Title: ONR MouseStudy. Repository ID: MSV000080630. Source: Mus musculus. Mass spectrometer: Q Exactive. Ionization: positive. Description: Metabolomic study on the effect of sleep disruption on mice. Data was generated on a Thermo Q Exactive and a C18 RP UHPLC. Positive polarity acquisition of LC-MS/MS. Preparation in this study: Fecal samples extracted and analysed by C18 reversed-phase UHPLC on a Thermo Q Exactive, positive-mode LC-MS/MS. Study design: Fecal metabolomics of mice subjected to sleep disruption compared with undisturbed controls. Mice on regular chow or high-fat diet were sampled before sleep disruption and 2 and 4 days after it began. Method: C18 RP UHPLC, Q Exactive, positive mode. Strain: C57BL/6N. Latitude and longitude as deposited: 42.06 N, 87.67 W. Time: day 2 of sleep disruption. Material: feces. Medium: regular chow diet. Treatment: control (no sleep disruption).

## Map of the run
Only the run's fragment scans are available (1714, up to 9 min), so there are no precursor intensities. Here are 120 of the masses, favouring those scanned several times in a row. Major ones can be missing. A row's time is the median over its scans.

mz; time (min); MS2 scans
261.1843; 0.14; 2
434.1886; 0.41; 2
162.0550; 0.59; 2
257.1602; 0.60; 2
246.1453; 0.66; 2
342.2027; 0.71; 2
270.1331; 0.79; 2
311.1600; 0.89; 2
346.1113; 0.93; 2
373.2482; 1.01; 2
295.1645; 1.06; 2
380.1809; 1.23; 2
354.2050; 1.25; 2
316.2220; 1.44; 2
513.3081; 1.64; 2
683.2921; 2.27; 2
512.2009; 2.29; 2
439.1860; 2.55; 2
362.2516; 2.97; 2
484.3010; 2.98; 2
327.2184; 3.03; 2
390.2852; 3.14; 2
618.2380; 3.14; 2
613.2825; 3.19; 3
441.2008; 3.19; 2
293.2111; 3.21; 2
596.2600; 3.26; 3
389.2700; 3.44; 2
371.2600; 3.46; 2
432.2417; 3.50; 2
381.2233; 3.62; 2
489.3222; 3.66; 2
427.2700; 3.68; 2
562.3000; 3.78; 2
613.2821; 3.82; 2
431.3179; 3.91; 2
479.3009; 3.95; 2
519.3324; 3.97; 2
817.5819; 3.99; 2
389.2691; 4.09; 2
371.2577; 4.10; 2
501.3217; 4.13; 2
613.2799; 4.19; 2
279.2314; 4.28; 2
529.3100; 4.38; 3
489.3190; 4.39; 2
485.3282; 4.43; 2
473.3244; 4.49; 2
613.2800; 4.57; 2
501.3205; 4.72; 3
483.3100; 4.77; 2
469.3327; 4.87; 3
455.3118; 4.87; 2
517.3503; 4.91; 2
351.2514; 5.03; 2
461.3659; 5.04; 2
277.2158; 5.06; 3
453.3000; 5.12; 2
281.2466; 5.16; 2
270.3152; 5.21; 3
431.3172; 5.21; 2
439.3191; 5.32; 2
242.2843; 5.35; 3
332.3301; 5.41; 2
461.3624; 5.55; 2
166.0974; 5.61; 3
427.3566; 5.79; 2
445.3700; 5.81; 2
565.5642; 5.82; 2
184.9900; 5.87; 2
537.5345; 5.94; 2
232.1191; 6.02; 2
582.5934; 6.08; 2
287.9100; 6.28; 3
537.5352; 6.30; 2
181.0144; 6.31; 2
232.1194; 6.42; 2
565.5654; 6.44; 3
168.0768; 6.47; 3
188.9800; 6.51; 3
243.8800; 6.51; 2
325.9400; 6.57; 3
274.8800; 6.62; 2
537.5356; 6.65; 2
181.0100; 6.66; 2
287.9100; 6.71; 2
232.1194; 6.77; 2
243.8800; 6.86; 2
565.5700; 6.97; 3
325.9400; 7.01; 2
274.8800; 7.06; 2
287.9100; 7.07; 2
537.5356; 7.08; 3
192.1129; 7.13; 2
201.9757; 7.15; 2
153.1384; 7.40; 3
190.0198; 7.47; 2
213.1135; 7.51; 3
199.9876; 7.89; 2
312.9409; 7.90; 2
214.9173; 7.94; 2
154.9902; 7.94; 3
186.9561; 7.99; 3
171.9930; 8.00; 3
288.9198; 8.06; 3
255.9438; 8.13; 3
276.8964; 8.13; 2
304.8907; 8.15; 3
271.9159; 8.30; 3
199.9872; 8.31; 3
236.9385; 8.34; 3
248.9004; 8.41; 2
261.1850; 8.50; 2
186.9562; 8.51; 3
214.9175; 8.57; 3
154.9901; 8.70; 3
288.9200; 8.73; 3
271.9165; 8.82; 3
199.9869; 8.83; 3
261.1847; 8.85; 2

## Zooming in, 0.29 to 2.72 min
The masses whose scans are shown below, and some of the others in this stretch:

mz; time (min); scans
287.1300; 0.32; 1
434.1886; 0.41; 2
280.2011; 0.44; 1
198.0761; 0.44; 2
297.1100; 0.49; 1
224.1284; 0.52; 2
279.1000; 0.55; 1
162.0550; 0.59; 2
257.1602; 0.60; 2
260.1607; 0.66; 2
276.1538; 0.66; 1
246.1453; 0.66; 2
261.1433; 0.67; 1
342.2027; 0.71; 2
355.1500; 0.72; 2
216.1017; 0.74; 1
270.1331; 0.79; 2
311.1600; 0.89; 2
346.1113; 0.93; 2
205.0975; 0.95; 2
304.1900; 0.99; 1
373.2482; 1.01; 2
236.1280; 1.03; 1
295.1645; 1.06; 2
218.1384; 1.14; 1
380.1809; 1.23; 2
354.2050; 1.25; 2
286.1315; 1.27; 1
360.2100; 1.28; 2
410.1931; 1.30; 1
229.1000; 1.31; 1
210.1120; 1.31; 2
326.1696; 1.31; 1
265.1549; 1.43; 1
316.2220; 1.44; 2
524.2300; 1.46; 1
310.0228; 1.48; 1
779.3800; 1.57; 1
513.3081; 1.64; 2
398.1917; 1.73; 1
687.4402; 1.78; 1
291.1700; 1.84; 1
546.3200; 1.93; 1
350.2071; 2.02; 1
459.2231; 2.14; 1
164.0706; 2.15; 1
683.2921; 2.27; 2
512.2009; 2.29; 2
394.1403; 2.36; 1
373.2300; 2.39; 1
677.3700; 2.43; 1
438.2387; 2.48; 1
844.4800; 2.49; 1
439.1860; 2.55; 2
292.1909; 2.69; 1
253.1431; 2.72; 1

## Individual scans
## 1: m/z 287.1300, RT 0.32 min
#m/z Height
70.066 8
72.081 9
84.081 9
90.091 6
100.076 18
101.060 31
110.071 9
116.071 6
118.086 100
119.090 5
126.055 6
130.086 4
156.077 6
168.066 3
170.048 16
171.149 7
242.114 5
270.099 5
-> By mass alone: 84.081 C5H10N+, 72.081 C4H10N+, 70.066 C4H8N+. No formula scored well. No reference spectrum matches.

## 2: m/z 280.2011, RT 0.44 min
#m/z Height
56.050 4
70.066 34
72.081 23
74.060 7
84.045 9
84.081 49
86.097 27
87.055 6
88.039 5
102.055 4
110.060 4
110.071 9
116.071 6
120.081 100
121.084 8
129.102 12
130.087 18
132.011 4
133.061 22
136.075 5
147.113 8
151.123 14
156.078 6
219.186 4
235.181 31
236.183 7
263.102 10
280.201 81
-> Neutral losses: CH3NO to 235.181. By mass alone: 151.123 C9H15N2+, 120.081 C8H10N+, 116.071 C5H10NO2+, 88.039 C3H6NO2+, 87.055 C3H7N2O+, 86.097 C5H12N+, 84.081 C5H10N+, 84.045 C4H6NO+, 74.060 C3H8NO+, 72.081 C4H10N+, 70.066 C4H8N+. Ranked ion formulas (unconfirmed): C15H26N3O2+ 0.25. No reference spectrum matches.

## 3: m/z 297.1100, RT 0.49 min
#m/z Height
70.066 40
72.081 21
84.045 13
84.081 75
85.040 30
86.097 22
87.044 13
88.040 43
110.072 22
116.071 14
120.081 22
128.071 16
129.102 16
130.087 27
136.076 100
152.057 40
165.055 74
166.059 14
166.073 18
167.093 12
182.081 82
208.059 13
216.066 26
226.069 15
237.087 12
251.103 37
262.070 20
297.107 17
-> Likely Aspartyltyrosine, NC(CC(=O)O)C(=O)NC(Cc1ccc(O)cc1)C(=O)O or a close isomer (C13H16N2O6, [M+H]+). Class: Carboxylic acids and derivatives.
Peak formulas, by exact mass:
  m/z 70.066 C4H8N+
  m/z 72.081 C4H10N+
  m/z 84.045 C4H6NO+
  m/z 84.081 C5H10N+
  m/z 85.040 C3H5N2O+
  m/z 86.097 C5H12N+
  m/z 87.044 C4H7O2+
  m/z 88.040 C3H6NO2+
  m/z 116.071 C5H10NO2+
  m/z 120.081 C8H10N+
  m/z 128.071 C6H10NO2+
  m/z 129.102 C6H13N2O+
  m/z 130.087 C6H12NO2+
  m/z 136.076 C8H10NO+
  m/z 165.055 C9H9O3+
  m/z 166.073 C8H10N2O2+•
  m/z 167.093 C9H13NO2+•
  m/z 182.081 C9H12NO3+
  m/z 216.066 C12H10NO3+
  m/z 237.087 C11H13N2O4+
  m/z 251.103 C12H15N2O4+
  m/z 262.070 C13H12NO5+
  m/z 297.107 precursor

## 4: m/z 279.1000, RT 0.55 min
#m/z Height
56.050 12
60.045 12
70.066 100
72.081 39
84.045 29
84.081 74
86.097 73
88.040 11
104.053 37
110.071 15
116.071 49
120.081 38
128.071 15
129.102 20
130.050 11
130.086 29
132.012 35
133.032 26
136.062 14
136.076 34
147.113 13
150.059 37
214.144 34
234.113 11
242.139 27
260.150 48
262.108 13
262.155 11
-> Appears at about the same time as scan 3, and the two masses fit one molecule, C13H16N2O6, as [M+H]+ there and [M+H-H2O]+ here. Without that clue: Neutral losses: C5H7NO3 to 150.059. By mass alone: 130.050 C5H8NO3+, 120.081 C8H10N+, 116.071 C5H10NO2+, 88.040 C3H6NO2+, 86.097 C5H12N+, 84.081 C5H10N+, 84.045 C4H6NO+, 72.081 C4H10N+, 70.066 C4H8N+, 60.045 C2H6NO+, 56.050 C3H6N+. Ranked ion formulas (unconfirmed): C10H19N2O5S+ 0.10. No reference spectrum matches.

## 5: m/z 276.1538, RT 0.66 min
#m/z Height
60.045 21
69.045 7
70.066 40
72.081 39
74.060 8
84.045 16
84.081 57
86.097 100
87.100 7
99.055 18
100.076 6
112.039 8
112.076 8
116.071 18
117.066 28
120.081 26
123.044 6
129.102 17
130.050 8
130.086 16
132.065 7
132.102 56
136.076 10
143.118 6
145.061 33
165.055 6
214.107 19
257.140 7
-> C11H22N3O5+; most likely C11H21N3O5 as [M+H]+. No structure assigned. Class: Carboxylic acids and derivatives.
Peak formulas, by exact mass:
  m/z 60.045 C2H6NO+
  m/z 69.045 C3H5N2+
  m/z 70.066 C4H8N+
  m/z 72.081 C4H10N+
  m/z 74.060 C3H8NO+
  m/z 84.045 C4H6NO+
  m/z 84.081 C5H10N+
  m/z 86.097 C5H12N+
  m/z 99.055 C4H7N2O+
  m/z 100.076 C5H10NO+
  m/z 112.039 C5H6NO2+
  m/z 112.076 C6H10NO+
  m/z 116.071 C5H10NO2+
  m/z 117.066 C4H9N2O2+
  m/z 120.081 C8H10N+
  m/z 123.044 C7H7O2+
  m/z 129.102 C6H13N2O+
  m/z 130.050 C5H8NO3+
  m/z 130.086 C6H12NO2+
  m/z 132.065 C5H10NO3+
  m/z 132.102 C6H14NO2+
  m/z 136.076 C8H10NO+
  m/z 143.118 C7H15N2O+
  m/z 145.061 C5H9N2O3+
  m/z 165.055 C9H9O3+
  m/z 214.107 C10H16NO4+

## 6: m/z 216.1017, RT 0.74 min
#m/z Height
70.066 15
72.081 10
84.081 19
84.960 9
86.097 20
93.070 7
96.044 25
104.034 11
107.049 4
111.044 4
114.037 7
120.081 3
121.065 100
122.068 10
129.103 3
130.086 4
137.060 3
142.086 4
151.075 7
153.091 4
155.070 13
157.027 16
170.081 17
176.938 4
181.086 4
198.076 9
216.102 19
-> The ion is C13H14NO2+.
Peak formulas, by exact mass:
  m/z 70.066 C4H8N+
  m/z 84.081 C5H10N+
  m/z 93.070 C7H9+
  m/z 96.044 C5H6NO+
  m/z 121.065 C8H9O+
  m/z 151.075 C9H11O2+
  m/z 216.102 precursor

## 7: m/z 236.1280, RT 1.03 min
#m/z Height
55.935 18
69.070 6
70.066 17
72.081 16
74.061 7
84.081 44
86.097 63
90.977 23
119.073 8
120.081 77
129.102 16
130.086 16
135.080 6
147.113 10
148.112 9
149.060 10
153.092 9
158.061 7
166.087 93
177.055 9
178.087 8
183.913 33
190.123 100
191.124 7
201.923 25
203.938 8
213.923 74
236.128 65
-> C13H18NO3+; most likely C13H17NO3 as [M+H]+. No structure assigned. Class: Carboxylic acids and derivatives.
Peak formulas, by exact mass:
  m/z 69.070 C5H9+
  m/z 70.066 C4H8N+
  m/z 72.081 C4H10N+
  m/z 74.061 C3H8NO+
  m/z 84.081 C5H10N+
  m/z 86.097 C5H12N+
  m/z 120.081 C8H10N+
  m/z 130.086 C6H12NO2+
  m/z 135.080 C9H11O+
  m/z 148.112 C10H14N+
  m/z 149.060 C9H9O2+
  m/z 153.092 C9H13O2+
  m/z 158.061 C10H8NO+
  m/z 166.087 C9H12NO2+
  m/z 177.055 C10H9O3+
  m/z 178.087 C10H12NO2+
  m/z 190.123 C12H16NO+
  m/z 236.128 precursor
Chance of each structure for C13H17NO3 [M+H]+:
  2-(2-methylpropanoylamino)-3-phenylpropanoic acid, CC(C)C(=O)NC(Cc1ccccc1)C(=O)O, p=0.08
  CC(=O)C(C)NC(Cc1ccccc1)C(=O)O (in silico), p=0.06
  Phe-C4:0, CCCC(=O)NC(Cc1ccccc1)C(=O)O, p=0.05
  not listed, p=0.81

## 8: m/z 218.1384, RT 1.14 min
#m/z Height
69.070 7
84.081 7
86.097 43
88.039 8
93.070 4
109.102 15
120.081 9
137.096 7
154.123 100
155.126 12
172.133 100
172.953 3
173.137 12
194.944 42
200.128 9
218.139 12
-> The ion is C10H20NO4+. Class: Carboxylic acids and derivatives.
Peak formulas, by exact mass:
  m/z 69.070 C5H9+
  m/z 84.081 C5H10N+
  m/z 86.097 C5H12N+
  m/z 88.039 C3H6NO2+
  m/z 109.102 C8H13+
  m/z 120.081 C8H10N+
  m/z 137.096 C9H13O+
  m/z 154.123 C9H16NO+
  m/z 172.133 C9H18NO2+
  m/z 200.128 C10H18NO3+
  m/z 218.139 precursor

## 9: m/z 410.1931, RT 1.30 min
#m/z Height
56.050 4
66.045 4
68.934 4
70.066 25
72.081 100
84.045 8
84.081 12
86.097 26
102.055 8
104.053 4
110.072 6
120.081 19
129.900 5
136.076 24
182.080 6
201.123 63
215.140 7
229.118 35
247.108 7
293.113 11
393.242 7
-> C19H28N3O7+; most likely C19H27N3O7 as [M+H]+. No structure assigned. Class: Polypeptides.
Peak formulas, by exact mass:
  m/z 56.050 C3H6N+
  m/z 70.066 C4H8N+
  m/z 72.081 C4H10N+
  m/z 84.045 C4H6NO+
  m/z 84.081 C5H10N+
  m/z 86.097 C5H12N+
  m/z 102.055 C4H8NO2+
  m/z 110.072 C5H8N3+
  m/z 120.081 C8H10N+
  m/z 136.076 C8H10NO+
  m/z 182.080 C9H12NO3+
  m/z 201.123 C9H17N2O3+
  m/z 215.140 C10H19N2O3+
  m/z 229.118 C10H17N2O4+
  m/z 247.108 C13H15N2O3+
  m/z 293.113 C14H17N2O5+
Chance of each structure for C19H27N3O7 [M+H]+:
  Val-Glu-Tyr, CC(C)C(N)C(=O)NC(CCC(=O)O)C(=O)NC(Cc1ccc(O)cc1)C(=O)O, p=0.48
  Glu-Val-Tyr, CC(C)C(NC(=O)C(N)CCC(=O)O)C(=O)NC(Cc1ccc(O)cc1)C(=O)O, p=0.08
  not listed, p=0.44

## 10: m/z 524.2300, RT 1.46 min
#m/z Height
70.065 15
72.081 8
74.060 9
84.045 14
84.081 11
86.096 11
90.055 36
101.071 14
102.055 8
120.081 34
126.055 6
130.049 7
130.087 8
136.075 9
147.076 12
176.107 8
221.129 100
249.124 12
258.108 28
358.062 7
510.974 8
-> C23H34N5O9+; most likely C23H33N5O9 as [M+H]+. No structure assigned. Class: Polypeptides.
Peak formulas, by exact mass:
  m/z 70.065 C4H8N+
  m/z 72.081 C4H10N+
  m/z 74.060 C3H8NO+
  m/z 84.045 C4H6NO+
  m/z 84.081 C5H10N+
  m/z 86.096 C5H12N+
  m/z 90.055 C3H8NO2+
  m/z 101.071 C4H9N2O+
  m/z 102.055 C4H8NO2+
  m/z 120.081 C8H10N+
  m/z 126.055 C6H8NO2+
  m/z 130.049 C5H8NO3+
  m/z 130.087 C6H12NO2+
  m/z 136.075 C8H10NO+
  m/z 147.076 C5H11N2O3+
  m/z 176.107 C11H14NO+
  m/z 221.129 C12H17N2O2+
  m/z 249.124 C13H17N2O3+
  m/z 258.108 C10H16N3O5+
  m/z 358.062 C11H12N5O9+
Chance of each structure for C23H33N5O9 [M+H]+:
  CC(NC(=O)CNC(=O)C(CCC(=O)O)NC(=O)C(Cc1ccccc1)NC(=O)C(N)C(C)O)C(=O)O (in silico), p=0.14
  not listed, p=0.86

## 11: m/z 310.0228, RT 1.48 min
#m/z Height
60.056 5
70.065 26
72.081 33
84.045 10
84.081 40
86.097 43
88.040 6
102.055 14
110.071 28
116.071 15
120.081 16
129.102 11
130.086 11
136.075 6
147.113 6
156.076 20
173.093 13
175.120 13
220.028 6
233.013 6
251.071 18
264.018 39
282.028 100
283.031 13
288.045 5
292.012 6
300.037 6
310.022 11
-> Neutral losses: CO to 282.028, CH2O2 to 264.018. By mass alone: 116.071 C5H10NO2+, 102.055 C4H8NO2+, 88.040 C3H6NO2+, 86.097 C5H12N+, 84.081 C5H10N+, 84.045 C4H6NO+, 72.081 C4H10N+, 70.065 C4H8N+. No formula scored well. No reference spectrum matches.

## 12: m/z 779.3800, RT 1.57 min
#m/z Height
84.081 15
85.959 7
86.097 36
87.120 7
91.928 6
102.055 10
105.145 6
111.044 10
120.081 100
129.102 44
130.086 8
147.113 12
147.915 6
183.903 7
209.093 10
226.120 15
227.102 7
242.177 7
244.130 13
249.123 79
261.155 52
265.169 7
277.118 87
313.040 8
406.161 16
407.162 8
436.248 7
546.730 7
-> By mass alone: 120.081 C8H10N+, 102.055 C4H8NO2+, 86.097 C5H12N+, 84.081 C5H10N+. No formula scored well. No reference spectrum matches.

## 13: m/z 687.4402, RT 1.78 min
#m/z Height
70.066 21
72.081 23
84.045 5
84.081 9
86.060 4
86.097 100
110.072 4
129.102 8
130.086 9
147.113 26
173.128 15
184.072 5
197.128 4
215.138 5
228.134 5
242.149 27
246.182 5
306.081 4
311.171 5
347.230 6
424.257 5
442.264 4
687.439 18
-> C31H59N8O9+; most likely C31H58N8O9 as [M+H]+. No structure assigned. Class: Carboxylic acids and derivatives.
Peak formulas, by exact mass:
  m/z 70.066 C4H8N+
  m/z 72.081 C4H10N+
  m/z 84.045 C4H6NO+
  m/z 84.081 C5H10N+
  m/z 86.097 C5H12N+
  m/z 110.072 C5H8N3+
  m/z 129.102 C6H13N2O+
  m/z 130.086 C6H12NO2+
  m/z 147.113 C6H15N2O2+
  m/z 173.128 C8H17N2O2+
  m/z 184.072 C7H10N3O3+
  m/z 197.128 C10H17N2O2+
  m/z 228.134 C10H18N3O3+
  m/z 242.149 C11H20N3O3+
  m/z 246.182 C11H24N3O3+
  m/z 687.439 precursor
Chance of each structure for C31H58N8O9 [M+H]+:
  CCC(C)C(N)C(=O)NC(CCC(N)=O)C(=O)NC(C(=O)NC(C(=O)NC(C(=O)NC(CCCCN)C(=O)O)C(C)C)C(C)O)C(C)C (in silico), p=0.10
  not listed, p=0.90

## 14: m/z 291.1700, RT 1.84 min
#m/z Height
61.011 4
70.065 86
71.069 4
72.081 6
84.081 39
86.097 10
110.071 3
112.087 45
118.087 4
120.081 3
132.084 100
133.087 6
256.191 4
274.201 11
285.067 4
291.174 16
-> By mass alone: 86.097 C5H12N+, 84.081 C5H10N+, 72.081 C4H10N+, 70.065 C4H8N+. No formula scored well. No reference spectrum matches.

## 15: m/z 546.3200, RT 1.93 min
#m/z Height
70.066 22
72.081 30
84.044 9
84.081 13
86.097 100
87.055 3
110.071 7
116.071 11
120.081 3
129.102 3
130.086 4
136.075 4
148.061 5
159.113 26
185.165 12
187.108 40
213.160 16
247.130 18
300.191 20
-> By mass alone: 116.071 C5H10NO2+, 86.097 C5H12N+, 84.081 C5H10N+, 84.044 C4H6NO+, 72.081 C4H10N+, 70.066 C4H8N+. No formula scored well. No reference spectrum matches.

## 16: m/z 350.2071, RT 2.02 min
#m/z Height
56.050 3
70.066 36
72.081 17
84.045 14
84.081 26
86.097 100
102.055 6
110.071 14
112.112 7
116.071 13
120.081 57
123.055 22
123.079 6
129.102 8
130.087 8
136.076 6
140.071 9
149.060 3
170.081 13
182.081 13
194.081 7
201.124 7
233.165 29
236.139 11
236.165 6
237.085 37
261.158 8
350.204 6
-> By mass alone: 120.081 C8H10N+, 116.071 C5H10NO2+, 112.112 C7H14N+, 102.055 C4H8NO2+, 86.097 C5H12N+, 84.081 C5H10N+, 84.045 C4H6NO+, 72.081 C4H10N+, 70.066 C4H8N+. No formula scored well. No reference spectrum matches.

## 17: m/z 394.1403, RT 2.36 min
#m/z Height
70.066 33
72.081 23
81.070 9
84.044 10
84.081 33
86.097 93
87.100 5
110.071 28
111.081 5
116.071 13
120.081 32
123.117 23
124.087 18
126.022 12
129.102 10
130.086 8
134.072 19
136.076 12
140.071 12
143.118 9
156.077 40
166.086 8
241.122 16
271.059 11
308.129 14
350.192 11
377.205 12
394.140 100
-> Ranked ion formulas (unconfirmed): C24H21NNaO3+ 0.53; C21H20N3O5+ 0.30. If right, neutral C24H21NO3, [M+Na]+. If C24H21NNaO3+: fragments: 308.129 C19H18NO3+, 241.122 C16H17O2+, 166.086 C9H12NO2+, 140.071 C7H10NO2+, 136.076 C8H10NO+, 130.086 C6H12NO2+, 120.081 C8H10N+, 116.071 C5H10NO2+, 111.081 C7H11O+, 86.097 C5H12N+, 84.081 C5H10N+, 84.044 C4H6NO+, 81.070 C6H9+, 72.081 C4H10N+, 70.066 C4H8N+. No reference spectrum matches.

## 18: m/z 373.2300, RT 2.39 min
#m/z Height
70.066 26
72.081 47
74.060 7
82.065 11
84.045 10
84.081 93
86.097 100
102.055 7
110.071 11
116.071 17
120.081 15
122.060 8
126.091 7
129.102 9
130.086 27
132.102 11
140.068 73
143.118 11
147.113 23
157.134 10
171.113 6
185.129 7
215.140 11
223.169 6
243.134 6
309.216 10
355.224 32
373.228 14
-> C18H33N2O6+; most likely C18H32N2O6 as [M+H]+. No structure assigned. Class: Carboxylic acids and derivatives.
Peak formulas, by exact mass:
  m/z 70.066 C4H8N+
  m/z 72.081 C4H10N+
  m/z 74.060 C3H8NO+
  m/z 82.065 C5H8N+
  m/z 84.045 C4H6NO+
  m/z 84.081 C5H10N+
  m/z 86.097 C5H12N+
  m/z 102.055 C4H8NO2+
  m/z 116.071 C5H10NO2+
  m/z 120.081 C8H10N+
  m/z 122.060 C7H8NO+
  m/z 126.091 C7H12NO+
  m/z 129.102 C6H13N2O+
  m/z 130.086 C6H12NO2+
  m/z 132.102 C6H14NO2+
  m/z 143.118 C7H15N2O+
  m/z 147.113 C6H15N2O2+
  m/z 157.134 C8H17N2O+
  m/z 171.113 C8H15N2O2+
  m/z 185.129 C9H17N2O2+
  m/z 215.140 C10H19N2O3+
  m/z 223.169 C14H23O2+
  m/z 243.134 C11H19N2O4+
  m/z 309.216 C17H29N2O3+
  m/z 355.224 C18H31N2O5+

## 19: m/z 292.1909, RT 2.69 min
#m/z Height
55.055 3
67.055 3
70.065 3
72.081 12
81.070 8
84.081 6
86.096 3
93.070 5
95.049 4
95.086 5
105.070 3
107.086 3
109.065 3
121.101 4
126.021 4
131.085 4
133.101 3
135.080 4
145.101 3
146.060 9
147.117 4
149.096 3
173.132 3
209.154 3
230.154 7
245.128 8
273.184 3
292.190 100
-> By mass alone: 147.117 C11H15+, 145.101 C11H13+, 133.101 C10H13+, 131.085 C10H11+, 121.101 C9H13+, 107.086 C8H11+, 105.070 C8H9+, 95.086 C7H11+, 93.070 C7H9+, 86.096 C5H12N+, 84.081 C5H10N+, 81.070 C6H9+, 72.081 C4H10N+, 70.065 C4H8N+, 67.055 C5H7+, 55.055 C4H7+. No formula scored well. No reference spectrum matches.

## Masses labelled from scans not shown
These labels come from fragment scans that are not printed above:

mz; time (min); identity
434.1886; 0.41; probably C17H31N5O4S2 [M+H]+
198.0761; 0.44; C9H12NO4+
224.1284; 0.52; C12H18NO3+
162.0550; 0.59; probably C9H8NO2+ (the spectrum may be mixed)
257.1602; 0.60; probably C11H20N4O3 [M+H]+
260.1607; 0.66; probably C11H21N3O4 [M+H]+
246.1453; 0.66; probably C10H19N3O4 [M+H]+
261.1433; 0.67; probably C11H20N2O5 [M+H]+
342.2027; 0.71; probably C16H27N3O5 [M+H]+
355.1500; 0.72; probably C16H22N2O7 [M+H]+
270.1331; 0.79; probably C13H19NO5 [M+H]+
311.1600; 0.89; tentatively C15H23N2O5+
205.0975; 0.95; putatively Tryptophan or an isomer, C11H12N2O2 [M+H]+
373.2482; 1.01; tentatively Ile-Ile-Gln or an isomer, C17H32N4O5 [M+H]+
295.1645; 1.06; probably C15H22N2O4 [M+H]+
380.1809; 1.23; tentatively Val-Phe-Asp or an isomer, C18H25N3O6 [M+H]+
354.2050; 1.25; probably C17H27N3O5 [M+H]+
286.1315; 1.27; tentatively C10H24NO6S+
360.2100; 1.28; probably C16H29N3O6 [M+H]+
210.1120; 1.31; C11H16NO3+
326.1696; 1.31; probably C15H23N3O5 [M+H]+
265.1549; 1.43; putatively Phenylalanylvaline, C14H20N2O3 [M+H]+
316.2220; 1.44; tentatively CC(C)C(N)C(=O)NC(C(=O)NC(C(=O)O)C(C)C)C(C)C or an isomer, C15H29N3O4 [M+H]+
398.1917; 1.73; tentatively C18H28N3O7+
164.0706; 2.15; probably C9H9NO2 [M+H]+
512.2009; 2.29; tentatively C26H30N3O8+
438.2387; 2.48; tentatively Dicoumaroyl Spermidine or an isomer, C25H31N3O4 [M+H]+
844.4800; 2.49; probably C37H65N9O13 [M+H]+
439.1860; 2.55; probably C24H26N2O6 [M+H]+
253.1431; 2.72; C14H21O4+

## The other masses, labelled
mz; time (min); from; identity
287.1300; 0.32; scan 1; unknown
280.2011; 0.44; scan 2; unknown
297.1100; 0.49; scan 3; likely Aspartyltyrosine or an isomer, C13H16N2O6 [M+H]+
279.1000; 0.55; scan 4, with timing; probably [M+H-H2O]+ of the molecule that gives 297.1100 (likely Aspartyltyrosine or an isomer)
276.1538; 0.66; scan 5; probably C11H21N3O5 [M+H]+
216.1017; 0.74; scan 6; C13H14NO2+
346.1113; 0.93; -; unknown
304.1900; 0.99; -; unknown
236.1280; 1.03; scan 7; probably C13H17NO3 [M+H]+
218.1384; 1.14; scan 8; C10H20NO4+
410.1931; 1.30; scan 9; probably C19H27N3O7 [M+H]+
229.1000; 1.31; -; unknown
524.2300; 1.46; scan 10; probably C23H33N5O9 [M+H]+
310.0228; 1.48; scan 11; unknown
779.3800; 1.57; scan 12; unknown
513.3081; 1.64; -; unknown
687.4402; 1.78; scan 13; probably C31H58N8O9 [M+H]+
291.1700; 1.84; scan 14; unknown
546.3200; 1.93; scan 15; unknown
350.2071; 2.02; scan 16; unknown
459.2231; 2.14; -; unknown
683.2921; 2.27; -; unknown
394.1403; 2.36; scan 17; unknown
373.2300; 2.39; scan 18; probably C18H32N2O6 [M+H]+
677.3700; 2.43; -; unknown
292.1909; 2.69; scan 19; unknown

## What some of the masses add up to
- At 0.49 min, 2 masses probably come from one molecule, likely Aspartyltyrosine or an isomer (C13H16N2O6): 297.1100 [M+H]+ and 279.1000 [M+H-H2O]+.